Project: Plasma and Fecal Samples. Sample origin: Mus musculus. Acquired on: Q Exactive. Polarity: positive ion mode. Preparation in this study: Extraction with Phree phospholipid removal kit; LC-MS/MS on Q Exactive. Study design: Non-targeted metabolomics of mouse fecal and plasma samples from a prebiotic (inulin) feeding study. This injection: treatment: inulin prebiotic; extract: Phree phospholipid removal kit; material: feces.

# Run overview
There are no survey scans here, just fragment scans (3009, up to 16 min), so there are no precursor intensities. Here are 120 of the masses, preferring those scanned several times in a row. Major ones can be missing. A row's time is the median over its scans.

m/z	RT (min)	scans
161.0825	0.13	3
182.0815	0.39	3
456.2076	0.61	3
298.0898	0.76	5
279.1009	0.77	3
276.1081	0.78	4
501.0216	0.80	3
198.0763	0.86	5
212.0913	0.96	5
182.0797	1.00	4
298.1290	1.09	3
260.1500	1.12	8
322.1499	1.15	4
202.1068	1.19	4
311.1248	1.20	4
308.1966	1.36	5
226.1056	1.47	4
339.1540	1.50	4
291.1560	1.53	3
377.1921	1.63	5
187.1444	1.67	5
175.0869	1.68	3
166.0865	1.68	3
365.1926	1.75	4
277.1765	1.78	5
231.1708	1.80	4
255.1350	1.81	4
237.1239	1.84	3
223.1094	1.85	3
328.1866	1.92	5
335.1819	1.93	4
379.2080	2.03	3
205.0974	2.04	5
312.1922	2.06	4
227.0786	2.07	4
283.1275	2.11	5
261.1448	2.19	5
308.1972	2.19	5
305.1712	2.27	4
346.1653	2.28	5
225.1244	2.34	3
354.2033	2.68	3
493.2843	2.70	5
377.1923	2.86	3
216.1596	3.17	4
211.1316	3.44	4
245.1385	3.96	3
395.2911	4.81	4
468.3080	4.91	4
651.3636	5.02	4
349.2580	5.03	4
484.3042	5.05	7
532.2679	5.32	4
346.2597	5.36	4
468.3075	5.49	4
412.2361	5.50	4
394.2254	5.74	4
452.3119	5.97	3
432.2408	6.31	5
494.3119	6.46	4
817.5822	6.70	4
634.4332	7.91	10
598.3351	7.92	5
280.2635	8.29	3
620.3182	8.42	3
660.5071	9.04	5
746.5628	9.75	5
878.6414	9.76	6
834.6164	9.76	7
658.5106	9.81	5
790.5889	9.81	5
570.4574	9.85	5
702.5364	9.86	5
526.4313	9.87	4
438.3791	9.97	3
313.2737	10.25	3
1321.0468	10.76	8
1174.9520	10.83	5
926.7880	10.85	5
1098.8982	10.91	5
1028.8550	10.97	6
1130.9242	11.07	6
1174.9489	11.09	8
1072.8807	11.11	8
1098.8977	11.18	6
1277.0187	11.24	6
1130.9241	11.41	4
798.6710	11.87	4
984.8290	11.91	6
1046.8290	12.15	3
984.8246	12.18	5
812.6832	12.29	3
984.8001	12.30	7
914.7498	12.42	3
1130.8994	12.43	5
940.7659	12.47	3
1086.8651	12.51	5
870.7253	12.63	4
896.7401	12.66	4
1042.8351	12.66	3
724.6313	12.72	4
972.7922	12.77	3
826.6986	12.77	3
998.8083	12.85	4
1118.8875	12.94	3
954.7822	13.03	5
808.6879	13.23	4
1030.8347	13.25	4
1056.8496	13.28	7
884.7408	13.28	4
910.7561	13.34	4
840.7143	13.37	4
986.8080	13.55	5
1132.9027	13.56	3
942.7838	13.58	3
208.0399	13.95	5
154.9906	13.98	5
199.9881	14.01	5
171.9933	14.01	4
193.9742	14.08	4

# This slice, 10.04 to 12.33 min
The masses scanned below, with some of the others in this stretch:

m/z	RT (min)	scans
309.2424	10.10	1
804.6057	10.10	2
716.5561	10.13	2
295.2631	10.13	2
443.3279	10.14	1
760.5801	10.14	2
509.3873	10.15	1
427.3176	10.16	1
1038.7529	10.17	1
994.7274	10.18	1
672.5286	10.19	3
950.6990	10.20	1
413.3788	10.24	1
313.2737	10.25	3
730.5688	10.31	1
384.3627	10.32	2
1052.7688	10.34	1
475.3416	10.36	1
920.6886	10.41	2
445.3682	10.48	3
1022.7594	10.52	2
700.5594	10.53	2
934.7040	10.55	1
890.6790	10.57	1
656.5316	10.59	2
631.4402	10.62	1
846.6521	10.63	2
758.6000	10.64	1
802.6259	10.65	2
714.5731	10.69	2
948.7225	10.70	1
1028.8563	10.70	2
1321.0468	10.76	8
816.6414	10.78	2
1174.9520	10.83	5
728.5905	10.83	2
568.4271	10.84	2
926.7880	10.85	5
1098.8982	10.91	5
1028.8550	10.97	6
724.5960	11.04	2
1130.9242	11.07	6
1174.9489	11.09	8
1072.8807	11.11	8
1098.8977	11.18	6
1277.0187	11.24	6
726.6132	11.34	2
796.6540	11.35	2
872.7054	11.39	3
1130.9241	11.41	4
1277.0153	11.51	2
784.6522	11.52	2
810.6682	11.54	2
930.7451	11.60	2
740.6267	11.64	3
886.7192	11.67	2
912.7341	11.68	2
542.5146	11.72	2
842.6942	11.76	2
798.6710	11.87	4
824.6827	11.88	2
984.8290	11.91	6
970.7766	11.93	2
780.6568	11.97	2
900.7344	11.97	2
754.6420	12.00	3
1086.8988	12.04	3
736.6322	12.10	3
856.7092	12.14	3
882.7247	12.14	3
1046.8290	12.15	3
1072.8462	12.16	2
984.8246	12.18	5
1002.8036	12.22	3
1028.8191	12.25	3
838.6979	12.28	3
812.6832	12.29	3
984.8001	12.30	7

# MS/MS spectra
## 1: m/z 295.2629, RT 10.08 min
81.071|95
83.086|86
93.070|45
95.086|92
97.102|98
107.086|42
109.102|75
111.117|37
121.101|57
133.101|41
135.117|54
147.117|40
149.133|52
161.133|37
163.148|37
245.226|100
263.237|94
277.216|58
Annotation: Ion C19H35O2+, likely [M+H]+ of C19H34O2; structure open. Confidence 0.83. Likely class: Fatty Acyls.
Annotated peaks: 81.071 C6H9+; 83.086 C6H11+; 93.070 C7H9+; 95.086 C7H11+; 97.102 C7H13+; 107.086 C8H11+; 109.102 C8H13+; 111.117 C8H15+; 121.101 C9H13+; 133.101 C10H13+; 135.117 C10H15+; 147.117 C11H15+; 149.133 C11H17+; 161.133 C12H17+; 163.148 C12H19+; 245.226 C18H29+; 263.237 C18H31O+ loss of CH4O

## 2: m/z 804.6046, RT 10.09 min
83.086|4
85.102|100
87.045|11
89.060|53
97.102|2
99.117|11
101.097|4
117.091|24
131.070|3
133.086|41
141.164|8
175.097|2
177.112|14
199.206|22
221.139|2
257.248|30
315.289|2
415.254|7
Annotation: Ion C40H86NO14+, likely [M+NH4]+ of C40H82O14; structure open. Confidence 0.74. Likely class: Organooxygen compounds.
Possible structures for C40H82O14 [M+NH4]+ (probability): CCCCCCCCCCOCC(C)OCC(C)OCC(C)OCC(C)OCCOCCOCCOCCOCCOCCOCCOCCOCCO (in silico) (0.22); not listed (0.78)
Annotated peaks: 83.086 C6H11+; 85.102 C6H13+; 87.045 C4H7O2+; 89.060 C4H9O2+; 99.117 C7H15+; 117.091 C6H13O2+; 133.086 C6H13O3+; 141.164 C10H21+; 177.112 C8H17O4+; 199.206 C13H27O+; 257.248 C16H33O2+; 415.254 C18H39O10+

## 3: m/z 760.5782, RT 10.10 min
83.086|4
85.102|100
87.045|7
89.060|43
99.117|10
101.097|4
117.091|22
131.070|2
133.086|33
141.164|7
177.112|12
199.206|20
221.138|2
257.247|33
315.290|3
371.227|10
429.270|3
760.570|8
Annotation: Ion C38H82NO13+, likely [M+NH4]+ of C38H78O13; structure open. Confidence 0.78.
Possible structures for C38H78O13 [M+NH4]+ (probability): CCCCCCCCCCOCC(C)OCC(C)OCC(C)OCC(C)OCCOCCOCCOCCOCCOCCOCCOCCO (in silico) (0.19); not listed (0.81)
Annotated peaks: 85.102 C6H13+; 87.045 C4H7O2+; 89.060 C4H9O2+; 99.117 C7H15+; 117.091 C6H13O2+; 133.086 C6H13O3+; 141.164 C10H21+; 177.112 C8H17O4+; 199.206 C13H27O+; 257.247 C16H33O2+; 371.227 C16H35O9+

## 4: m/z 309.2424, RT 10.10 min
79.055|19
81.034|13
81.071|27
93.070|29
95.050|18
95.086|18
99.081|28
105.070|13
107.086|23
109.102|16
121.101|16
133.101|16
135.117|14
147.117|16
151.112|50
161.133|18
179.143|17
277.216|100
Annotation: Likely the lipid FA 18:3;O methyl ester (C19H32O3, [M+H]+). Confidence 0.75.
Annotated peaks: 79.055 C6H7+; 81.034 C5H5O+; 81.071 C6H9+; 93.070 C7H9+; 95.050 C6H7O+; 95.086 C7H11+; 99.081 C6H11O+; 105.070 C8H9+; 107.086 C8H11+; 109.102 C8H13+; 121.101 C9H13+; 133.101 C10H13+; 135.117 C10H15+; 147.117 C11H15+; 151.112 C10H15O+; 161.133 C12H17+; 179.143 C12H19O+; 277.216 C18H29O2+ loss of CH4O

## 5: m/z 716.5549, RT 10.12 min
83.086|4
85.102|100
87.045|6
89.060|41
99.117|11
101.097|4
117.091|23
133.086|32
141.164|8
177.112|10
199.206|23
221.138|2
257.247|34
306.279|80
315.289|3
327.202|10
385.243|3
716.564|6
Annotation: Best ion formula, uncertain: C36H78NO12+. A better scan would help confirm this. Confidence 0.76.
Annotated peaks: 85.102 C6H13+; 87.045 C4H7O2+; 89.060 C4H9O2+; 99.117 C7H15+; 117.091 C6H13O2+; 133.086 C6H13O3+; 141.164 C10H21+; 177.112 C8H17O4+; 199.206 C13H27O+; 257.247 C16H33O2+; 306.279 C20H36NO+; 327.202 C14H31O8+

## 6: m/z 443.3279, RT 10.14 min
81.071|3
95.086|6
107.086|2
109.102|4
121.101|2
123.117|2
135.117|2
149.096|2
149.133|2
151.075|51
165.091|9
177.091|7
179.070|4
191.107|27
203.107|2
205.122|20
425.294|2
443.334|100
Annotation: Tentative formulas, best first: C27H43N2O3+ 0.43; C25H48O4P+ 0.23. By mass alone: 109.102 C8H13+, 95.086 C7H11+, 81.071 C6H9+.

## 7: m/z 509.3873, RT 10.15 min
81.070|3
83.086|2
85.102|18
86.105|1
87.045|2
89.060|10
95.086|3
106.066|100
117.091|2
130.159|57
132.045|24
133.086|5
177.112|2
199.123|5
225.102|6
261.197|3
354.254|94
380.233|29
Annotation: Tentatively CCCCCCCCNC(=O)Nc1ccc(Cc2ccc(NC(=O)NCCCCCCCC)cc2)cc1 (C31H48N4O2, [M+H]+). Confidence 0.64. Likely class: Benzene and substituted derivatives.
Possible structures for C31H48N4O2 [M+H]+ (probability): CCCCCCCCNC(=O)Nc1ccc(Cc2ccc(NC(=O)NCCCCCCCC)cc2)cc1 (0.64); CCCCC(CC)CNC(=O)Nc1ccc(Cc2ccc(NC(=O)NCC(CC)CCCC)cc2)cc1 (0.04); not listed (0.32)
Annotated peaks: 85.102 C6H13+; 106.066 C7H8N+; 130.159 C8H20N+; 132.045 C8H6NO+; 199.123 C13H15N2+; 225.102 C14H13N2O+; 354.254 C22H32N3O+; 380.233 C23H30N3O2+

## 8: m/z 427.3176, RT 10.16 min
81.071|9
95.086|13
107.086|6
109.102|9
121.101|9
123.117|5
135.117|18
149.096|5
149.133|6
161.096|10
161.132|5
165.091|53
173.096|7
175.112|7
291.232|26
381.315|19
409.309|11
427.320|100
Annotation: Tentative formulas, best first: C26H44NaO3+ 0.45. By mass alone: 161.132 C12H17+, 149.133 C11H17+, 135.117 C10H15+, 123.117 C9H15+, 121.101 C9H13+, 109.102 C8H13+, 107.086 C8H11+, 95.086 C7H11+, 81.071 C6H9+.

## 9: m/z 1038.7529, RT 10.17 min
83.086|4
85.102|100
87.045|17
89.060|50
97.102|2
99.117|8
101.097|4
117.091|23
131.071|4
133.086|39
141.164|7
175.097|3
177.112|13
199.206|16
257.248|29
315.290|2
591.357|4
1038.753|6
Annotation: Best ion formula, uncertain: C51H108NO19+. Confidence 0.58.
Possible structures for C51H104O19 [M+NH4]+ (probability): CCCCCCCCCCCCCCCOCCOCCOCCOCCOCCOCCOCCOCCOCCOCCOCCOCCOCCOCCOCCOCCOCCOCCO (0.19); CCCCCCCCCCCCCOCC(C)OCC(C)OCCOCCOCCOCCOCCOCCOCCOCCOCCOCCOCCOCCOCCOCCOCCOCCO (in silico) (0.03); CCCCCCCCCCCCCOCCOCCOCCOCCOCCOCCOCCOCCOCCOCCOCCOCCOCCOCCOCCOCCOCCOCCOCC (in silico) (0.03); not listed (0.75)
Annotated peaks: 83.086 C6H11+; 85.102 C6H13+; 87.045 C4H7O2+; 89.060 C4H9O2+; 99.117 C7H15+; 101.097 C6H13O+; 117.091 C6H13O2+; 133.086 C6H13O3+; 141.164 C10H21+; 177.112 C8H17O4+; 199.206 C13H27O+; 257.248 C16H33O2+; 1038.753 precursor

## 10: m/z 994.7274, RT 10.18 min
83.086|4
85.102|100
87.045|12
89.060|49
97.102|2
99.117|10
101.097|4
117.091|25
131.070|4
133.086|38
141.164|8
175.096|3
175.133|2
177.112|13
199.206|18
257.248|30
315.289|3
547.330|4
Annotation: Ion C49H104NO18+, likely [M+NH4]+ of C49H100O18; structure open. Confidence 0.78.
Possible structures for C49H100O18 [M+NH4]+ (probability): CCCCCCCCCCCCCCCOCCOCCOCCOCCOCCOCCOCCOCCOCCOCCOCCOCCOCCOCCOCCOCCOCCO (0.44); not listed (0.56)
Annotated peaks: 83.086 C6H11+; 85.102 C6H13+; 87.045 C4H7O2+; 89.060 C4H9O2+; 99.117 C7H15+; 101.097 C6H13O+; 117.091 C6H13O2+; 131.070 C6H11O3+; 133.086 C6H13O3+; 141.164 C10H21+; 177.112 C8H17O4+; 199.206 C13H27O+; 257.248 C16H33O2+

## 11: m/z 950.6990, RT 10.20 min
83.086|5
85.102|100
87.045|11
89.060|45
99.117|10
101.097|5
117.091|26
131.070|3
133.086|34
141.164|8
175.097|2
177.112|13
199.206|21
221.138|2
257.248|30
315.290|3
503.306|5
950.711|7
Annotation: Ion C47H100NO17+, likely [M+NH4]+ of C47H96O17; structure open. Confidence 0.89.
Possible structures for C47H96O17 [M+NH4]+ (probability): CCCCCCCCCCCCCCCOCCOCCOCCOCCOCCOCCOCCOCCOCCOCCOCCOCCOCCOCCOCCOCCO (0.29); not listed (0.71)
Annotated peaks: 83.086 C6H11+; 85.102 C6H13+; 87.045 C4H7O2+; 89.060 C4H9O2+; 99.117 C7H15+; 101.097 C6H13O+; 117.091 C6H13O2+; 133.086 C6H13O3+; 141.164 C10H21+; 177.112 C8H17O4+; 199.206 C13H27O+; 257.248 C16H33O2+; 503.306 C22H47O12+; 950.711 precursor

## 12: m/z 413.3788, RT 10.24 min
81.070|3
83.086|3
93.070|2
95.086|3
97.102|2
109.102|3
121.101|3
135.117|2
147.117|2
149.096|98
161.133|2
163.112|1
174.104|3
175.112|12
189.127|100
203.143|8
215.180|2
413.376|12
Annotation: [M+H-H2O]+ of C29H50O2; a weak lead is alpha-Tocopherol, Cc1c(C)c2c(c(C)c1O)CCC(C)(CCCC(C)CCCC(C)CCCC(C)C)O2 or something close to it. Confidence 0.61. Likely class: Prenol lipids.
Annotated peaks: 149.096 C10H13O+; 175.112 C12H15O+; 189.127 C13H17O+; 203.143 C14H19O+; 413.376 precursor

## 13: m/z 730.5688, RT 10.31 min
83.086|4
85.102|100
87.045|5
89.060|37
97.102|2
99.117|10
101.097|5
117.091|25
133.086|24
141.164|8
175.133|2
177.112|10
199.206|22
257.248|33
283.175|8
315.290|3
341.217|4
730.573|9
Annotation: By mass alone: 141.164 C10H21+, 133.086 C6H13O3+, 117.091 C6H13O2+, 101.097 C6H13O+, 99.117 C7H15+, 89.060 C4H9O2+, 85.102 C6H13+.

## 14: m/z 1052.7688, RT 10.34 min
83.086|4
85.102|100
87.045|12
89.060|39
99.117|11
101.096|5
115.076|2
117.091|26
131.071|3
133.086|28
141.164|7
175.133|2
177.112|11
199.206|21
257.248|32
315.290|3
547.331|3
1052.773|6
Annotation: [M+NH4]+ of C52H106O19; a weak lead is CCCCCCCCCCCCCCCCOCCOCCOCCOCCOCCOCCOCCOCCOCCOCCOCCOCCOCCOCCOCCOCCOCCOCCO or something close to it. Confidence 0.62. Likely class: Organooxygen compounds.
Annotated peaks: 83.086 C6H11+; 85.102 C6H13+; 87.045 C4H7O2+; 89.060 C4H9O2+; 99.117 C7H15+; 101.096 C6H13O+; 117.091 C6H13O2+; 133.086 C6H13O3+; 141.164 C10H21+; 177.112 C8H17O4+; 199.206 C13H27O+; 257.248 C16H33O2+; 1052.773 precursor

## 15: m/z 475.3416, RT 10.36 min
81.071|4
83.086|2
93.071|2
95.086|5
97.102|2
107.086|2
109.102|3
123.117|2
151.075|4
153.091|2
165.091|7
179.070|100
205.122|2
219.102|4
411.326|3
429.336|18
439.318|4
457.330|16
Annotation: Composition C29H47O5+; not identified further. A better scan would help confirm this. Confidence 0.95.
Annotated peaks: 95.086 C7H11+; 165.091 C10H13O2+; 179.070 C10H11O3+; 429.336 C28H45O3+ loss of CH2O2; 457.330 C29H45O4+ loss of H2O

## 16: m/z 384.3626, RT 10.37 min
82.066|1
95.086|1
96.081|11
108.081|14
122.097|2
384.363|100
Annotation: Composition C27H46N+; not identified further. Confidence 1.00. Likely class: Steroids and steroid derivatives.
Annotated peaks: 82.066 C5H8N+; 95.086 C7H11+; 96.081 C6H10N+; 108.081 C7H10N+; 122.097 C8H12N+; 384.363 precursor

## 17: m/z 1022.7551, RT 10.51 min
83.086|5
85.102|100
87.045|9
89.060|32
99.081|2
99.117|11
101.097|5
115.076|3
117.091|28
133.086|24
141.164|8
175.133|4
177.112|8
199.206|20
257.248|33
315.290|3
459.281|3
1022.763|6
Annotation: Ion C51H108NO18+, likely [M+NH4]+ of C51H104O18; structure open. Confidence 0.72.
Annotated peaks: 83.086 C6H11+; 85.102 C6H13+; 87.045 C4H7O2+; 89.060 C4H9O2+; 99.117 C7H15+; 101.097 C6H13O+; 117.091 C6H13O2+; 133.086 C6H13O3+; 141.164 C10H21+; 177.112 C8H17O4+; 199.206 C13H27O+; 257.248 C16H33O2+; 1022.763 precursor

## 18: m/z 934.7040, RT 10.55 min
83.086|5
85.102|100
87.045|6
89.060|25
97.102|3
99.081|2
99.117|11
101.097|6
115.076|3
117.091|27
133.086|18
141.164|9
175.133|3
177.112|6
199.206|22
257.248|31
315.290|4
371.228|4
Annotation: By mass alone: 141.164 C10H21+, 133.086 C6H13O3+, 117.091 C6H13O2+, 101.097 C6H13O+, 99.117 C7H15+, 89.060 C4H9O2+, 87.045 C4H7O2+, 85.102 C6H13+.

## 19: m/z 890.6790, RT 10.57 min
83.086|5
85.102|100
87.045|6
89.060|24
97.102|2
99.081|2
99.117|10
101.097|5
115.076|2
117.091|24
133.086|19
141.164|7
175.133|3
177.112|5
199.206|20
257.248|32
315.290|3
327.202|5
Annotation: Best ion formula, uncertain: C45H96NO15+. Confidence 0.61.
Possible structures for C45H92O15 [M+NH4]+ (probability): CCCCCCCCCCOCC(C)OCC(C)OCC(C)OCC(C)OCC(C)OCC(C)OCC(C)OCCOCCOCCOCCOCCOCCOCCO (in silico) (0.19); not listed (0.81)
Annotated peaks: 83.086 C6H11+; 85.102 C6H13+; 87.045 C4H7O2+; 89.060 C4H9O2+; 99.117 C7H15+; 101.097 C6H13O+; 117.091 C6H13O2+; 133.086 C6H13O3+; 141.164 C10H21+; 177.112 C8H17O4+; 199.206 C13H27O+; 257.248 C16H33O2+; 327.202 C14H31O8+

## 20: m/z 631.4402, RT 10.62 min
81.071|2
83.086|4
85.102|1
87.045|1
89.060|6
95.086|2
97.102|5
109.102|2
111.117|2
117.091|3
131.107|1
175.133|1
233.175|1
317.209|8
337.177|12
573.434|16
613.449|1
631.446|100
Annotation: By mass alone: 117.091 C6H13O2+, 111.117 C8H15+, 109.102 C8H13+, 97.102 C7H13+, 95.086 C7H11+, 89.060 C4H9O2+, 87.045 C4H7O2+, 85.102 C6H13+, 83.086 C6H11+, 81.071 C6H9+.

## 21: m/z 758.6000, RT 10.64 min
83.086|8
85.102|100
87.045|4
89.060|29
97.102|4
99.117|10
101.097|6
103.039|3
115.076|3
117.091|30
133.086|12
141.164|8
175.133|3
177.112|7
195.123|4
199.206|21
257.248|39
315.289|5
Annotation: Best ion formula, uncertain: C39H84NO12+. A better scan would help confirm this. Confidence 0.70.
Annotated peaks: 83.086 C6H11+; 85.102 C6H13+; 87.045 C4H7O2+; 89.060 C4H9O2+; 97.102 C7H13+; 99.117 C7H15+; 101.097 C6H13O+; 117.091 C6H13O2+; 133.086 C6H13O3+; 141.164 C10H21+; 177.112 C8H17O4+; 199.206 C13H27O+; 257.248 C16H33O2+; 315.289 C19H39O3+

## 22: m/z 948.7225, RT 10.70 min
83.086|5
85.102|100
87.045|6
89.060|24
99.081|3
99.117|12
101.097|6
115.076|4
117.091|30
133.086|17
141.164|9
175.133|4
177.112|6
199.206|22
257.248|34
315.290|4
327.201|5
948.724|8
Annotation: By mass alone: 141.164 C10H21+, 133.086 C6H13O3+, 117.091 C6H13O2+, 101.097 C6H13O+, 99.117 C7H15+, 89.060 C4H9O2+, 87.045 C4H7O2+, 85.102 C6H13+.

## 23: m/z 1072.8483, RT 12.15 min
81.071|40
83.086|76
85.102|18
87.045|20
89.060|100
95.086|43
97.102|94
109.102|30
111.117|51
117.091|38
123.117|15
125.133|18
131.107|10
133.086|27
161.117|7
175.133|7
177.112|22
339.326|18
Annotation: By mass alone: 161.117 C8H17O3+, 133.086 C6H13O3+, 131.107 C7H15O2+, 125.133 C9H17+, 123.117 C9H15+, 117.091 C6H13O2+, 111.117 C8H15+, 109.102 C8H13+, 97.102 C7H13+, 95.086 C7H11+, 89.060 C4H9O2+, 87.045 C4H7O2+, 85.102 C6H13+, 83.086 C6H11+, 81.071 C6H9+.

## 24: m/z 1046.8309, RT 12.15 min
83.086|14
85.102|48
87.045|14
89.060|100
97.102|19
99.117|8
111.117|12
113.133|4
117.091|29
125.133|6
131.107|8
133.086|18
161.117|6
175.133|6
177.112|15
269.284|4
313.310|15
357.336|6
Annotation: By mass alone: 133.086 C6H13O3+, 131.107 C7H15O2+, 125.133 C9H17+, 117.091 C6H13O2+, 111.117 C8H15+, 99.117 C7H15+, 97.102 C7H13+, 89.060 C4H9O2+, 87.045 C4H7O2+, 85.102 C6H13+, 83.086 C6H11+.

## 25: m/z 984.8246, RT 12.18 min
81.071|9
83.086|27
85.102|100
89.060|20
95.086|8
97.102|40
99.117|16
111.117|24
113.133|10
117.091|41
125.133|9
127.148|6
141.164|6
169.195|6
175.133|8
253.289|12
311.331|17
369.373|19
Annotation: Ion C54H114NO13+, likely [M+NH4]+ of C54H110O13; structure open. A better scan would help confirm this. Confidence 0.75.
Possible structures for C54H110O13 [M+NH4]+ (probability): CCCCCCCCCCCCCCCCCCOCC(C)OCC(C)OCC(C)OCC(C)OCC(C)OCC(C)OCC(C)OCC(C)OCC(C)OCC(C)OCC(C)OCC(C)O (in silico) (0.11); not listed (0.89)
Annotated peaks: 81.071 C6H9+; 83.086 C6H11+; 85.102 C6H13+; 95.086 C7H11+; 97.102 C7H13+; 99.117 C7H15+; 111.117 C8H15+; 113.133 C8H17+; 117.091 C6H13O2+; 125.133 C9H17+; 127.148 C9H19+; 141.164 C10H21+; 169.195 C12H25+; 175.133 C9H19O3+; 253.289 C18H37+; 311.331 C21H43O+; 369.373 C24H49O2+

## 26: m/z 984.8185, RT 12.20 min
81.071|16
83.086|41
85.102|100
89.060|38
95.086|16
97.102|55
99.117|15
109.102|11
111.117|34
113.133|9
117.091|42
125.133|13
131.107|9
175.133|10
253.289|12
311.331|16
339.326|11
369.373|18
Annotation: By mass alone: 131.107 C7H15O2+, 125.133 C9H17+, 117.091 C6H13O2+, 113.133 C8H17+, 111.117 C8H15+, 109.102 C8H13+, 99.117 C7H15+, 97.102 C7H13+, 95.086 C7H11+, 89.060 C4H9O2+, 85.102 C6H13+, 83.086 C6H11+, 81.071 C6H9+.

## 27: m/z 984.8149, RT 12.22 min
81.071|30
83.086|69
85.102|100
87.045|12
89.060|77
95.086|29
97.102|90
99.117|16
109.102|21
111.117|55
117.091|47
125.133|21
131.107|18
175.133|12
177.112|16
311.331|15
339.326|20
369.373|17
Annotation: By mass alone: 131.107 C7H15O2+, 125.133 C9H17+, 117.091 C6H13O2+, 111.117 C8H15+, 109.102 C8H13+, 99.117 C7H15+, 97.102 C7H13+, 95.086 C7H11+, 89.060 C4H9O2+, 87.045 C4H7O2+, 85.102 C6H13+, 83.086 C6H11+, 81.071 C6H9+.

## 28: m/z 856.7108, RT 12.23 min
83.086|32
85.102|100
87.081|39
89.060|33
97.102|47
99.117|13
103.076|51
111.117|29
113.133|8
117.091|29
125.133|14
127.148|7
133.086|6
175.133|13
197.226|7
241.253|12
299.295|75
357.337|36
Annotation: Best ion formula, uncertain: C46H98NO12+. Confidence 0.53.
Annotated peaks: 83.086 C6H11+; 85.102 C6H13+; 87.081 C5H11O+; 97.102 C7H13+; 99.117 C7H15+; 103.076 C5H11O2+; 111.117 C8H15+; 113.133 C8H17+; 117.091 C6H13O2+; 125.133 C9H17+; 127.148 C9H19+; 175.133 C9H19O3+; 197.226 C14H29+; 241.253 C16H33O+; 299.295 C19H39O2+; 357.337 C22H45O3+

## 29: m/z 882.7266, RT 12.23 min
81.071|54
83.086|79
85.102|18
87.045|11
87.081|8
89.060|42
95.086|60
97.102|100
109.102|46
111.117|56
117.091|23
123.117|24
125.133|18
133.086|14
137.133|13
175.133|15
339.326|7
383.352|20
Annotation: By mass alone: 137.133 C10H17+, 133.086 C6H13O3+, 125.133 C9H17+, 123.117 C9H15+, 117.091 C6H13O2+, 111.117 C8H15+, 109.102 C8H13+, 97.102 C7H13+, 95.086 C7H11+, 89.060 C4H9O2+, 87.081 C5H11O+, 87.045 C4H7O2+, 85.102 C6H13+, 83.086 C6H11+, 81.071 C6H9+.

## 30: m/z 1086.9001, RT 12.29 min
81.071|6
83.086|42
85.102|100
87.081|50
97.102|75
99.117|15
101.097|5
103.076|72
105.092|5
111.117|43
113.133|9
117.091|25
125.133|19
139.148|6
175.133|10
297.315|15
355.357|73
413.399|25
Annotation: By mass alone: 139.148 C10H19+, 125.133 C9H17+, 117.091 C6H13O2+, 113.133 C8H17+, 111.117 C8H15+, 105.092 C5H13O2+, 103.076 C5H11O2+, 101.097 C6H13O+, 99.117 C7H15+, 97.102 C7H13+, 87.081 C5H11O+, 85.102 C6H13+, 83.086 C6H11+, 81.071 C6H9+.

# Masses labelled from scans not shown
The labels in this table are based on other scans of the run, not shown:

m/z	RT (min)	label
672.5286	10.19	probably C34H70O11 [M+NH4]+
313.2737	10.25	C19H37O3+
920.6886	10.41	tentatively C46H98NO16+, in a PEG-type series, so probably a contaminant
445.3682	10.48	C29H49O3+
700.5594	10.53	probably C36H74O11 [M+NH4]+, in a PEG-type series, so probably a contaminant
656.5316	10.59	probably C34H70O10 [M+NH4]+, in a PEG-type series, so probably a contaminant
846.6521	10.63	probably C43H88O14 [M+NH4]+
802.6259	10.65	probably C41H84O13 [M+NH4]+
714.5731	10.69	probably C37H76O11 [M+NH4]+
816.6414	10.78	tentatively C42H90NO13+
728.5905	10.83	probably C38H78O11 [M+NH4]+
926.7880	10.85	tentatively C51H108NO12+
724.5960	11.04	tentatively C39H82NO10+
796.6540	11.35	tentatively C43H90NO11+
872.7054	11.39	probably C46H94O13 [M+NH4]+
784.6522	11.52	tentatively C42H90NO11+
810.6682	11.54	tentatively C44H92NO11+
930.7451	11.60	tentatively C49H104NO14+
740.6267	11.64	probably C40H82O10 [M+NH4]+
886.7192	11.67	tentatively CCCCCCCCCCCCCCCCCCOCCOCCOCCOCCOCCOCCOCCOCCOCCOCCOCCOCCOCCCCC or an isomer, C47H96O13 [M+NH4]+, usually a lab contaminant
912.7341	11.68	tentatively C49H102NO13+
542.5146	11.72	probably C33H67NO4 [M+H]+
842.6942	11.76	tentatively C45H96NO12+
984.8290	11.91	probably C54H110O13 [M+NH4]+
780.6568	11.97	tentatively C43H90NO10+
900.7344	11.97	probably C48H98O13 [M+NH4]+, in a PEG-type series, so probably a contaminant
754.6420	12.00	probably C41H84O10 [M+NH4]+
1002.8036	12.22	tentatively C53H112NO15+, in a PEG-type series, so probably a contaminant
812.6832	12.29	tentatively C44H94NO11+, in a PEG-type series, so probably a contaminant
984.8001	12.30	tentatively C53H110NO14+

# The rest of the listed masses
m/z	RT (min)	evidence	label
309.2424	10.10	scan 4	likely FA 18:3;O methyl ester, C19H32O3 [M+H]+
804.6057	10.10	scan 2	probably C40H82O14 [M+NH4]+
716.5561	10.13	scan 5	tentatively C36H78NO12+
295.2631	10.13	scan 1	probably C19H34O2 [M+H]+
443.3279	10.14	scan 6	no label
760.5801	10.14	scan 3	probably C38H78O13 [M+NH4]+
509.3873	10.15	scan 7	tentatively CCCCCCCCNC(=O)Nc1ccc(Cc2ccc(NC(=O)NCCCCCCCC)cc2)cc1, C31H48N4O2 [M+H]+, usually a lab contaminant
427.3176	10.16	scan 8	no label
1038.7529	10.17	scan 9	tentatively C51H108NO19+
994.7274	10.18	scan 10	probably C49H100O18 [M+NH4]+, in a PEG-type series, so probably a contaminant
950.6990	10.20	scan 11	probably C47H96O17 [M+NH4]+, in a PEG-type series, so probably a contaminant
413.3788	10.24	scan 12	tentatively alpha-Tocopherol or an isomer, C29H50O2 [M+H-H2O]+
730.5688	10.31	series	likely a PEG-type polymer or detergent, one of a series with steps of C2H4O
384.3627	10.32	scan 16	C27H46N+
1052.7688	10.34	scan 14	tentatively CCCCCCCCCCCCCCCCOCCOCCOCCOCCOCCOCCOCCOCCOCCOCCOCCOCCOCCOCCOCCOCCOCCOCCO or an isomer, C52H106O19 [M+NH4]+, usually a lab contaminant
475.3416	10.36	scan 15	probably C29H47O5+
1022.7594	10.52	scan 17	probably C51H104O18 [M+NH4]+
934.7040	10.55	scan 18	no label
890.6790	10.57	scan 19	tentatively C45H96NO15+
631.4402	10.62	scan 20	no label
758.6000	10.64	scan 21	tentatively C39H84NO12+
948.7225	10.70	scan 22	no label
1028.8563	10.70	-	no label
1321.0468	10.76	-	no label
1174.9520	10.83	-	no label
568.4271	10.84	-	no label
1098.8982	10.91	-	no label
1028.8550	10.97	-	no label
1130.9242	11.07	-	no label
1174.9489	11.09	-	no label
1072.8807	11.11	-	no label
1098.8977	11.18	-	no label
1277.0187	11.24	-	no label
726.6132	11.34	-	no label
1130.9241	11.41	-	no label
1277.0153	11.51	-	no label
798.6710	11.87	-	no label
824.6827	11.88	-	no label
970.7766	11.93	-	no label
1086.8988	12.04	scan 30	no label
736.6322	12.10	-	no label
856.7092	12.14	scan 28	tentatively C46H98NO12+, in a PEG-type series, so probably a contaminant
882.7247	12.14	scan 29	no label
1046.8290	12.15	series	likely a PEG-type polymer or detergent, one of a series with steps of C2H4O
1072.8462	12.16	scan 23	no label
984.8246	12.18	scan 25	probably C54H110O13 [M+NH4]+
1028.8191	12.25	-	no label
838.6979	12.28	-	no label